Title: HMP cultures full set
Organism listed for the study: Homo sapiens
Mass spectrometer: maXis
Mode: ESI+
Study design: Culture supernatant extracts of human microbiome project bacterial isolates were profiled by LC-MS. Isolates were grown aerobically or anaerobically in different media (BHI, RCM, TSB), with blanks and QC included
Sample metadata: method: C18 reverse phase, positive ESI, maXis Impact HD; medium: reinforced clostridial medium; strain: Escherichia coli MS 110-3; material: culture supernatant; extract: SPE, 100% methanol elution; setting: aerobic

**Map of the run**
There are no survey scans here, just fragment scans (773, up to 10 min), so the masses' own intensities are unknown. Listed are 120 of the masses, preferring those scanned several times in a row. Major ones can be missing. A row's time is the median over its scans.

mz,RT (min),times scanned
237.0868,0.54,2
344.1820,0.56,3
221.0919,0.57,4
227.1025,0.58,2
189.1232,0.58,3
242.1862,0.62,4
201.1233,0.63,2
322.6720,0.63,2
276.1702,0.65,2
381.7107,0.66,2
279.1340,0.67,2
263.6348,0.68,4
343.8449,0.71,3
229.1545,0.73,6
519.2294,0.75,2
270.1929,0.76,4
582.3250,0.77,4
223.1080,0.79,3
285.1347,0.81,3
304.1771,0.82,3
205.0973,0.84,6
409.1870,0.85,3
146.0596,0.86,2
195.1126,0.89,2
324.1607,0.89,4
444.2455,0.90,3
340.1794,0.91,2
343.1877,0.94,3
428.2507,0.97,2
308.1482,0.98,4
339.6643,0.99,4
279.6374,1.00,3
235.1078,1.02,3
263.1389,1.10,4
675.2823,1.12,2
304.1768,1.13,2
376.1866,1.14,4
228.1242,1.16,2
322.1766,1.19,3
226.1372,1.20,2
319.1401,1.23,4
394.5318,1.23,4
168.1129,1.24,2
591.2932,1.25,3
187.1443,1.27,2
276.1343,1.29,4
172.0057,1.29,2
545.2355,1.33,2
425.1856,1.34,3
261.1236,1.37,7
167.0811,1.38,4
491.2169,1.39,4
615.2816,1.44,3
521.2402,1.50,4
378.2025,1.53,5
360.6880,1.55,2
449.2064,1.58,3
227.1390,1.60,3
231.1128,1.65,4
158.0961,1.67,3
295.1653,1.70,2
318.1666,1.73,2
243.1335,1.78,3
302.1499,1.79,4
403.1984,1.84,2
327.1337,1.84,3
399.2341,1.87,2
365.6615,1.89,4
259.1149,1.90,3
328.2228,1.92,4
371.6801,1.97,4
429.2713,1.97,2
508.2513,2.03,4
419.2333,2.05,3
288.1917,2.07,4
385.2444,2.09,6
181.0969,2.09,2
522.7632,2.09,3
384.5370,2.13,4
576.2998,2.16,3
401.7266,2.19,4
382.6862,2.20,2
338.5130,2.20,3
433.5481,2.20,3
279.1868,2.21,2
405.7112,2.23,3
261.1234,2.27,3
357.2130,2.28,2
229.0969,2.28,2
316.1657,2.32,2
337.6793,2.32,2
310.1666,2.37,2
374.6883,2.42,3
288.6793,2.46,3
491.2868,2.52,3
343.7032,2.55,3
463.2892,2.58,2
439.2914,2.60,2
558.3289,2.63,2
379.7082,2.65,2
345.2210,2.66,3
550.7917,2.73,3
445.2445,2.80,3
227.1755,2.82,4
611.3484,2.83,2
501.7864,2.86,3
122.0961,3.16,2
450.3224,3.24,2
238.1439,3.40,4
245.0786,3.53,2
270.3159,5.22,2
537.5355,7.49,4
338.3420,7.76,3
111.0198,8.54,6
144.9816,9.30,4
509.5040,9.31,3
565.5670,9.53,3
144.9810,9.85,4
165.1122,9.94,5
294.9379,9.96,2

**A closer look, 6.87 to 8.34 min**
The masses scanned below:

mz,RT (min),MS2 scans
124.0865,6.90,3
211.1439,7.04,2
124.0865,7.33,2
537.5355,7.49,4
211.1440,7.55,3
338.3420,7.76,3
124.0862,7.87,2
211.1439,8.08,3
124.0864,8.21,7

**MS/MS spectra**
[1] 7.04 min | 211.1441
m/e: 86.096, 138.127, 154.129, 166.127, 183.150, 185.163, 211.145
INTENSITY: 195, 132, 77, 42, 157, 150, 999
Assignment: Low-mass fragments fit 138.127 C9H16N+, 86.096 C5H12N+. Often a marker: 86.096 (leucine or isoleucine immonium); isomers are possible.

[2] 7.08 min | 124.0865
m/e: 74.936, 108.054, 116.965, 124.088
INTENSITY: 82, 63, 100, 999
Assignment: Tentative composition C6H10N3+.

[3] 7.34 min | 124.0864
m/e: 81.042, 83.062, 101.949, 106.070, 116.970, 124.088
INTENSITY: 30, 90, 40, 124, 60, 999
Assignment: Tentative composition C6H10N3+.

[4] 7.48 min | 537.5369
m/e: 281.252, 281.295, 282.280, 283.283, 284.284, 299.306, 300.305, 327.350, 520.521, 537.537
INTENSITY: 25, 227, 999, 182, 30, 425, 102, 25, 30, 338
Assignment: [M+H]+ of C34H68N2O2; a weak lead is N-[2-(hexadecanoylamino)ethyl]hexadecanamide, CCCCCCCCCCCCCCCC(=O)NCCNC(=O)CCCCCCCCCCCCCCC or something close to it. Likely class: Fatty Acyls.
Fragment ions: 281.295 C18H37N2+ | 282.280 C18H36NO+ | 299.306 C18H39N2O+ | 537.537 precursor

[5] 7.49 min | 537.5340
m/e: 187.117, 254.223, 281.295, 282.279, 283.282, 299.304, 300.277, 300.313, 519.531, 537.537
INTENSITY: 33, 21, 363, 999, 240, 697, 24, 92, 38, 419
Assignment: [M+H]+ of C34H68N2O2; a weak lead is N-[2-(hexadecanoylamino)ethyl]hexadecanamide, CCCCCCCCCCCCCCCC(=O)NCCNC(=O)CCCCCCCCCCCCCCC or something close to it. Likely class: Fatty Acyls.
Fragment ions: 281.295 C18H37N2+ | 282.279 C18H36NO+ | 299.304 C18H39N2O+ | 537.537 precursor

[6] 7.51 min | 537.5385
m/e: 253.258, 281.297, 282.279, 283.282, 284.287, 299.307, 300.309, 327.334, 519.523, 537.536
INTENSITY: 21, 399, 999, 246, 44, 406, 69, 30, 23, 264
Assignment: The ion is C34H69N2O2+. This scan alone may not settle the call.

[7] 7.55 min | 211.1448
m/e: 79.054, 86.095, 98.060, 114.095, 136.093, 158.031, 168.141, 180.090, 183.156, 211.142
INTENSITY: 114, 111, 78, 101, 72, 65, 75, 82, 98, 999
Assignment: C11H19N2O2+; most likely C11H18N2O2 as [M+H]+. No structure assigned.

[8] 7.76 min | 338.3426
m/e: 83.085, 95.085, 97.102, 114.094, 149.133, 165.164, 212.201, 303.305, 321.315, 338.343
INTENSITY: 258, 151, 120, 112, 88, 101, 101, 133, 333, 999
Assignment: Likely the lipid FA 22:1 amide (C22H43NO, [M+H]+).
Fragment ions: 83.085 C6H11+ | 95.085 C7H11+ | 97.102 C7H13+ | 149.133 C11H17+ | 165.164 C12H21+ | 212.201 C13H26NO+ | 303.305 C22H39+ | 321.315 C22H41O+ | 338.343 precursor

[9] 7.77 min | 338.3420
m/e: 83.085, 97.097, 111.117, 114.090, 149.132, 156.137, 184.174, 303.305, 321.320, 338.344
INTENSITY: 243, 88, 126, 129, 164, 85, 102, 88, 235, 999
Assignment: Precursor loses H2O + NH3 to 303.305. Low-mass fragments fit 111.117 C8H15+, 83.085 C6H11+.

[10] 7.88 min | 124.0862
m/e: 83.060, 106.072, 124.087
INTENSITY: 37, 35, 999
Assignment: The ion is C6H10N3+. This scan alone may not settle the call.
Fragment ions: 83.060 C4H7N2+ | 124.087 precursor

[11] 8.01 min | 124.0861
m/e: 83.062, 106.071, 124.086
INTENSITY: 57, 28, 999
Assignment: The ion is C6H10N3+. This scan alone may not settle the call.

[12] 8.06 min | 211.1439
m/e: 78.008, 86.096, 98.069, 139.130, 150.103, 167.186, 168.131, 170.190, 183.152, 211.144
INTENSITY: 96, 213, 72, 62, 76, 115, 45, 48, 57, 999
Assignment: C11H19N2O2+; most likely C11H18N2O2 as [M+H]+. No structure assigned.

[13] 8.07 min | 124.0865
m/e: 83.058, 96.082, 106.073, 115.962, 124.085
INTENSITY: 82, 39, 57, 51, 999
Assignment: Tentative composition C6H10N3+.

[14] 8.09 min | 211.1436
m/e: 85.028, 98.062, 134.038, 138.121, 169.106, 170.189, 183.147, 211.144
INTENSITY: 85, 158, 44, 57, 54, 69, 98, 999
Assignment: Tentative composition C11H19N2O2+.

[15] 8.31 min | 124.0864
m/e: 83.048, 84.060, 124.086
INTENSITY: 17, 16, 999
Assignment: C6H10N3+; most likely C6H9N3 as [M+H]+. No structure assigned. This scan alone may not settle the call.
Ranked candidates for C6H9N3 [M+H]+: N-(1H-imidazol-2-yl)propan-2-imine, CC(C)=Nc1ncc[nH]1, p=0.12 | 1-prop-1-en-2-ylimidazol-2-amine, C=C(C)n1ccnc1N, p=0.04 | 2-methyl-2,3-dihydro-1H-imidazo[1,2-b]pyrazole, CC1Cn2nccc2N1, p=0.03 | not listed, p=0.81

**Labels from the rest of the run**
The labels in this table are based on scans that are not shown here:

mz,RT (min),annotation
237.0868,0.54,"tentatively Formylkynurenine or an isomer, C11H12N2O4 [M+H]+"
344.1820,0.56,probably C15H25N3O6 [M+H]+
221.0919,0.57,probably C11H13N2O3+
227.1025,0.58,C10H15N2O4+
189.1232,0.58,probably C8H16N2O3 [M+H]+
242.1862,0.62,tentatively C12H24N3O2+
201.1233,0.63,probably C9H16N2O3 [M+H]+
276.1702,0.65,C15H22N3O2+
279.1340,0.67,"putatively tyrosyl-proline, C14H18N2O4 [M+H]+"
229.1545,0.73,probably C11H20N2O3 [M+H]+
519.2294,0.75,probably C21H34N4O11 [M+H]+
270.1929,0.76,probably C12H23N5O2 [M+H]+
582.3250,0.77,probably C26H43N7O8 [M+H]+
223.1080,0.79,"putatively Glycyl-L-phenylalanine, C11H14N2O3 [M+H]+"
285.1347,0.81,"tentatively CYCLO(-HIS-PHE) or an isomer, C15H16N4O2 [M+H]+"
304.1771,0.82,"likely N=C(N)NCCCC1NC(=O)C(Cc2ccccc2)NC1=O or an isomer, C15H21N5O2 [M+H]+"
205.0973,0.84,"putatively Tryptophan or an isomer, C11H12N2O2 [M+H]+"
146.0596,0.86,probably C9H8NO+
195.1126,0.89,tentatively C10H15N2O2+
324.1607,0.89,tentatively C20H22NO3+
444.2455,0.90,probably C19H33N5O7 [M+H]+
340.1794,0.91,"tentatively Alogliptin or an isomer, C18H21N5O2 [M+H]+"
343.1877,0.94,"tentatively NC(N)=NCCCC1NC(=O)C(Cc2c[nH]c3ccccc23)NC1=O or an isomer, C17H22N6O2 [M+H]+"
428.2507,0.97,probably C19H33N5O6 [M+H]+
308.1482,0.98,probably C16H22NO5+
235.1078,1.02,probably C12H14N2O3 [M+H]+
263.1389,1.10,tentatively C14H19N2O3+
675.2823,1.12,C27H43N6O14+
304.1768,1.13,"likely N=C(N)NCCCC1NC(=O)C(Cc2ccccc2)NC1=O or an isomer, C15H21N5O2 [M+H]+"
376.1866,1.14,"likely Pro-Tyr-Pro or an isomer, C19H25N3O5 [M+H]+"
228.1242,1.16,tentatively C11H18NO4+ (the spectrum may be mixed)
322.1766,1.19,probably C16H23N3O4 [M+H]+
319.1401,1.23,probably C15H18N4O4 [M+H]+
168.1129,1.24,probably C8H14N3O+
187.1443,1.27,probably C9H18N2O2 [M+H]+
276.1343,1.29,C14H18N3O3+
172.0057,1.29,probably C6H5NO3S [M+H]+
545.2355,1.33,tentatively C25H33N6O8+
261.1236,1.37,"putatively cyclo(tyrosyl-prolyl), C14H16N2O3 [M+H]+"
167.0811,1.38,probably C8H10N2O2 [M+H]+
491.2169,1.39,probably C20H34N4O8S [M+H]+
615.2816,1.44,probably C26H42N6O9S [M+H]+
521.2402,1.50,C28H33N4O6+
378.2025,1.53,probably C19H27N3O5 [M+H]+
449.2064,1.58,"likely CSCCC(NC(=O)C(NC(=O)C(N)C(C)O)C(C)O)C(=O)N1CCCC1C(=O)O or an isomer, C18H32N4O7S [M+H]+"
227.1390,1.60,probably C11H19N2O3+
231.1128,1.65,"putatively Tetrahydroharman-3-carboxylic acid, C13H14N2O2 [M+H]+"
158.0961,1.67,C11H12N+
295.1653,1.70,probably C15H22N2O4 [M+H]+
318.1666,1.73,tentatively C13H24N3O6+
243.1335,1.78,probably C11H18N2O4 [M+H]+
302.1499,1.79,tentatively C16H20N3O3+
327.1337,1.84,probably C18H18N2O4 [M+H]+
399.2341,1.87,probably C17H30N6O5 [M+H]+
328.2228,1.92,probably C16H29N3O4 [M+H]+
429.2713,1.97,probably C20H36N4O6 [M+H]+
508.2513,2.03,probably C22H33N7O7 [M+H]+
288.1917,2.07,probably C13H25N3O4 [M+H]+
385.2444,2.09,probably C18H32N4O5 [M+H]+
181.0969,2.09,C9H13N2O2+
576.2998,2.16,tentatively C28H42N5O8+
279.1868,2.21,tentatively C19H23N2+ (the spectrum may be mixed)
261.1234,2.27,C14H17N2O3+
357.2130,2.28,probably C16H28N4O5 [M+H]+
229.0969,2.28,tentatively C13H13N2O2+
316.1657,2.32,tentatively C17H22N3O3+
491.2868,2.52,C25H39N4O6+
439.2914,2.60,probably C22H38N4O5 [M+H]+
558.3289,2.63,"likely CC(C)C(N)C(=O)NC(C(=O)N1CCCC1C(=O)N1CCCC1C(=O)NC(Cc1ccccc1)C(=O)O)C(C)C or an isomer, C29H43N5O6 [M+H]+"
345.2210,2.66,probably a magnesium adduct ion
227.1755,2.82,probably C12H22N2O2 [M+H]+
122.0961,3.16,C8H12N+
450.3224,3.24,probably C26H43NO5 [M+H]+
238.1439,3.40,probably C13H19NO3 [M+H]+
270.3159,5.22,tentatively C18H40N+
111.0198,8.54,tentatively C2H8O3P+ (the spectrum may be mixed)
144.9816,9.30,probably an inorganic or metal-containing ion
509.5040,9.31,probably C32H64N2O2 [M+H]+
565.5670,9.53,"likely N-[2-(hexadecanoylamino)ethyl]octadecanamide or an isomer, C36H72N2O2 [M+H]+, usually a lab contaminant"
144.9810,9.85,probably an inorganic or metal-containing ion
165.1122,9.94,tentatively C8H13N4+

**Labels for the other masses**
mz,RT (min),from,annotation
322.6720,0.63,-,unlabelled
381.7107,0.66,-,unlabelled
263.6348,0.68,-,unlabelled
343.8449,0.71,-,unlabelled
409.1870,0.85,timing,probably [2M+H]+ of the molecule that gives 205.0973 (putatively Tryptophan or an isomer)
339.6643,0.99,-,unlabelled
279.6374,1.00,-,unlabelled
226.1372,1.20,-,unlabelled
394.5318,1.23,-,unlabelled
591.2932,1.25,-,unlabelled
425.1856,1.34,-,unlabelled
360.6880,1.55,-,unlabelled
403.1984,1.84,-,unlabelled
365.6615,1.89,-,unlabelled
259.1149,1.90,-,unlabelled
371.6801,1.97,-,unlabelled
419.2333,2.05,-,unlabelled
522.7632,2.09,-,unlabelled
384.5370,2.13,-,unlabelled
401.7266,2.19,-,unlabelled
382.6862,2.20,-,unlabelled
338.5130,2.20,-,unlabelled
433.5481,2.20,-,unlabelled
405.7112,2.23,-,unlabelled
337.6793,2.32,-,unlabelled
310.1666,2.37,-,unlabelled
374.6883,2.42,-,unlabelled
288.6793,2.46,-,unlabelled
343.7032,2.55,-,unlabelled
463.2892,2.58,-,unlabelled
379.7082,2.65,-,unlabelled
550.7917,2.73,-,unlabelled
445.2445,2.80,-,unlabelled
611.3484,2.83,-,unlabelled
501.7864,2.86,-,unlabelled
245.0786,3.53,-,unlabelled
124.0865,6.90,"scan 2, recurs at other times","tentatively C6H10N3+ (perhaps background, or a peak's tail)"
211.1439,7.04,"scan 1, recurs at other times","unlabelled (perhaps background, or a peak's tail)"
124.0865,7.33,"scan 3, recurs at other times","tentatively C6H10N3+ (perhaps background, or a peak's tail)"
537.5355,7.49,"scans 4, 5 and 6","tentatively N-[2-(hexadecanoylamino)ethyl]hexadecanamide or an isomer, C34H68N2O2 [M+H]+, usually a lab contaminant"
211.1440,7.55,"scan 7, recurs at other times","probably C11H18N2O2 [M+H]+ (perhaps background, or a peak's tail)"
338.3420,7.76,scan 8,"likely FA 22:1 amide, C22H43NO [M+H]+, usually a lab contaminant"
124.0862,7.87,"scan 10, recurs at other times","probably C6H10N3+ (perhaps background, or a peak's tail)"
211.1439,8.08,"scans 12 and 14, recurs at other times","probably C11H18N2O2 [M+H]+ (perhaps background, or a peak's tail)"
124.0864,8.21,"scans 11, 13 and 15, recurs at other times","probably C6H9N3 [M+H]+ (perhaps background, or a peak's tail)"
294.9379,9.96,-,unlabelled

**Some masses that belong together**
- At 0.84 min, 2 masses probably come from one molecule, putatively Tryptophan or an isomer (C11H12N2O2): 205.0973 [M+H]+ and 409.1870 [2M+H]+.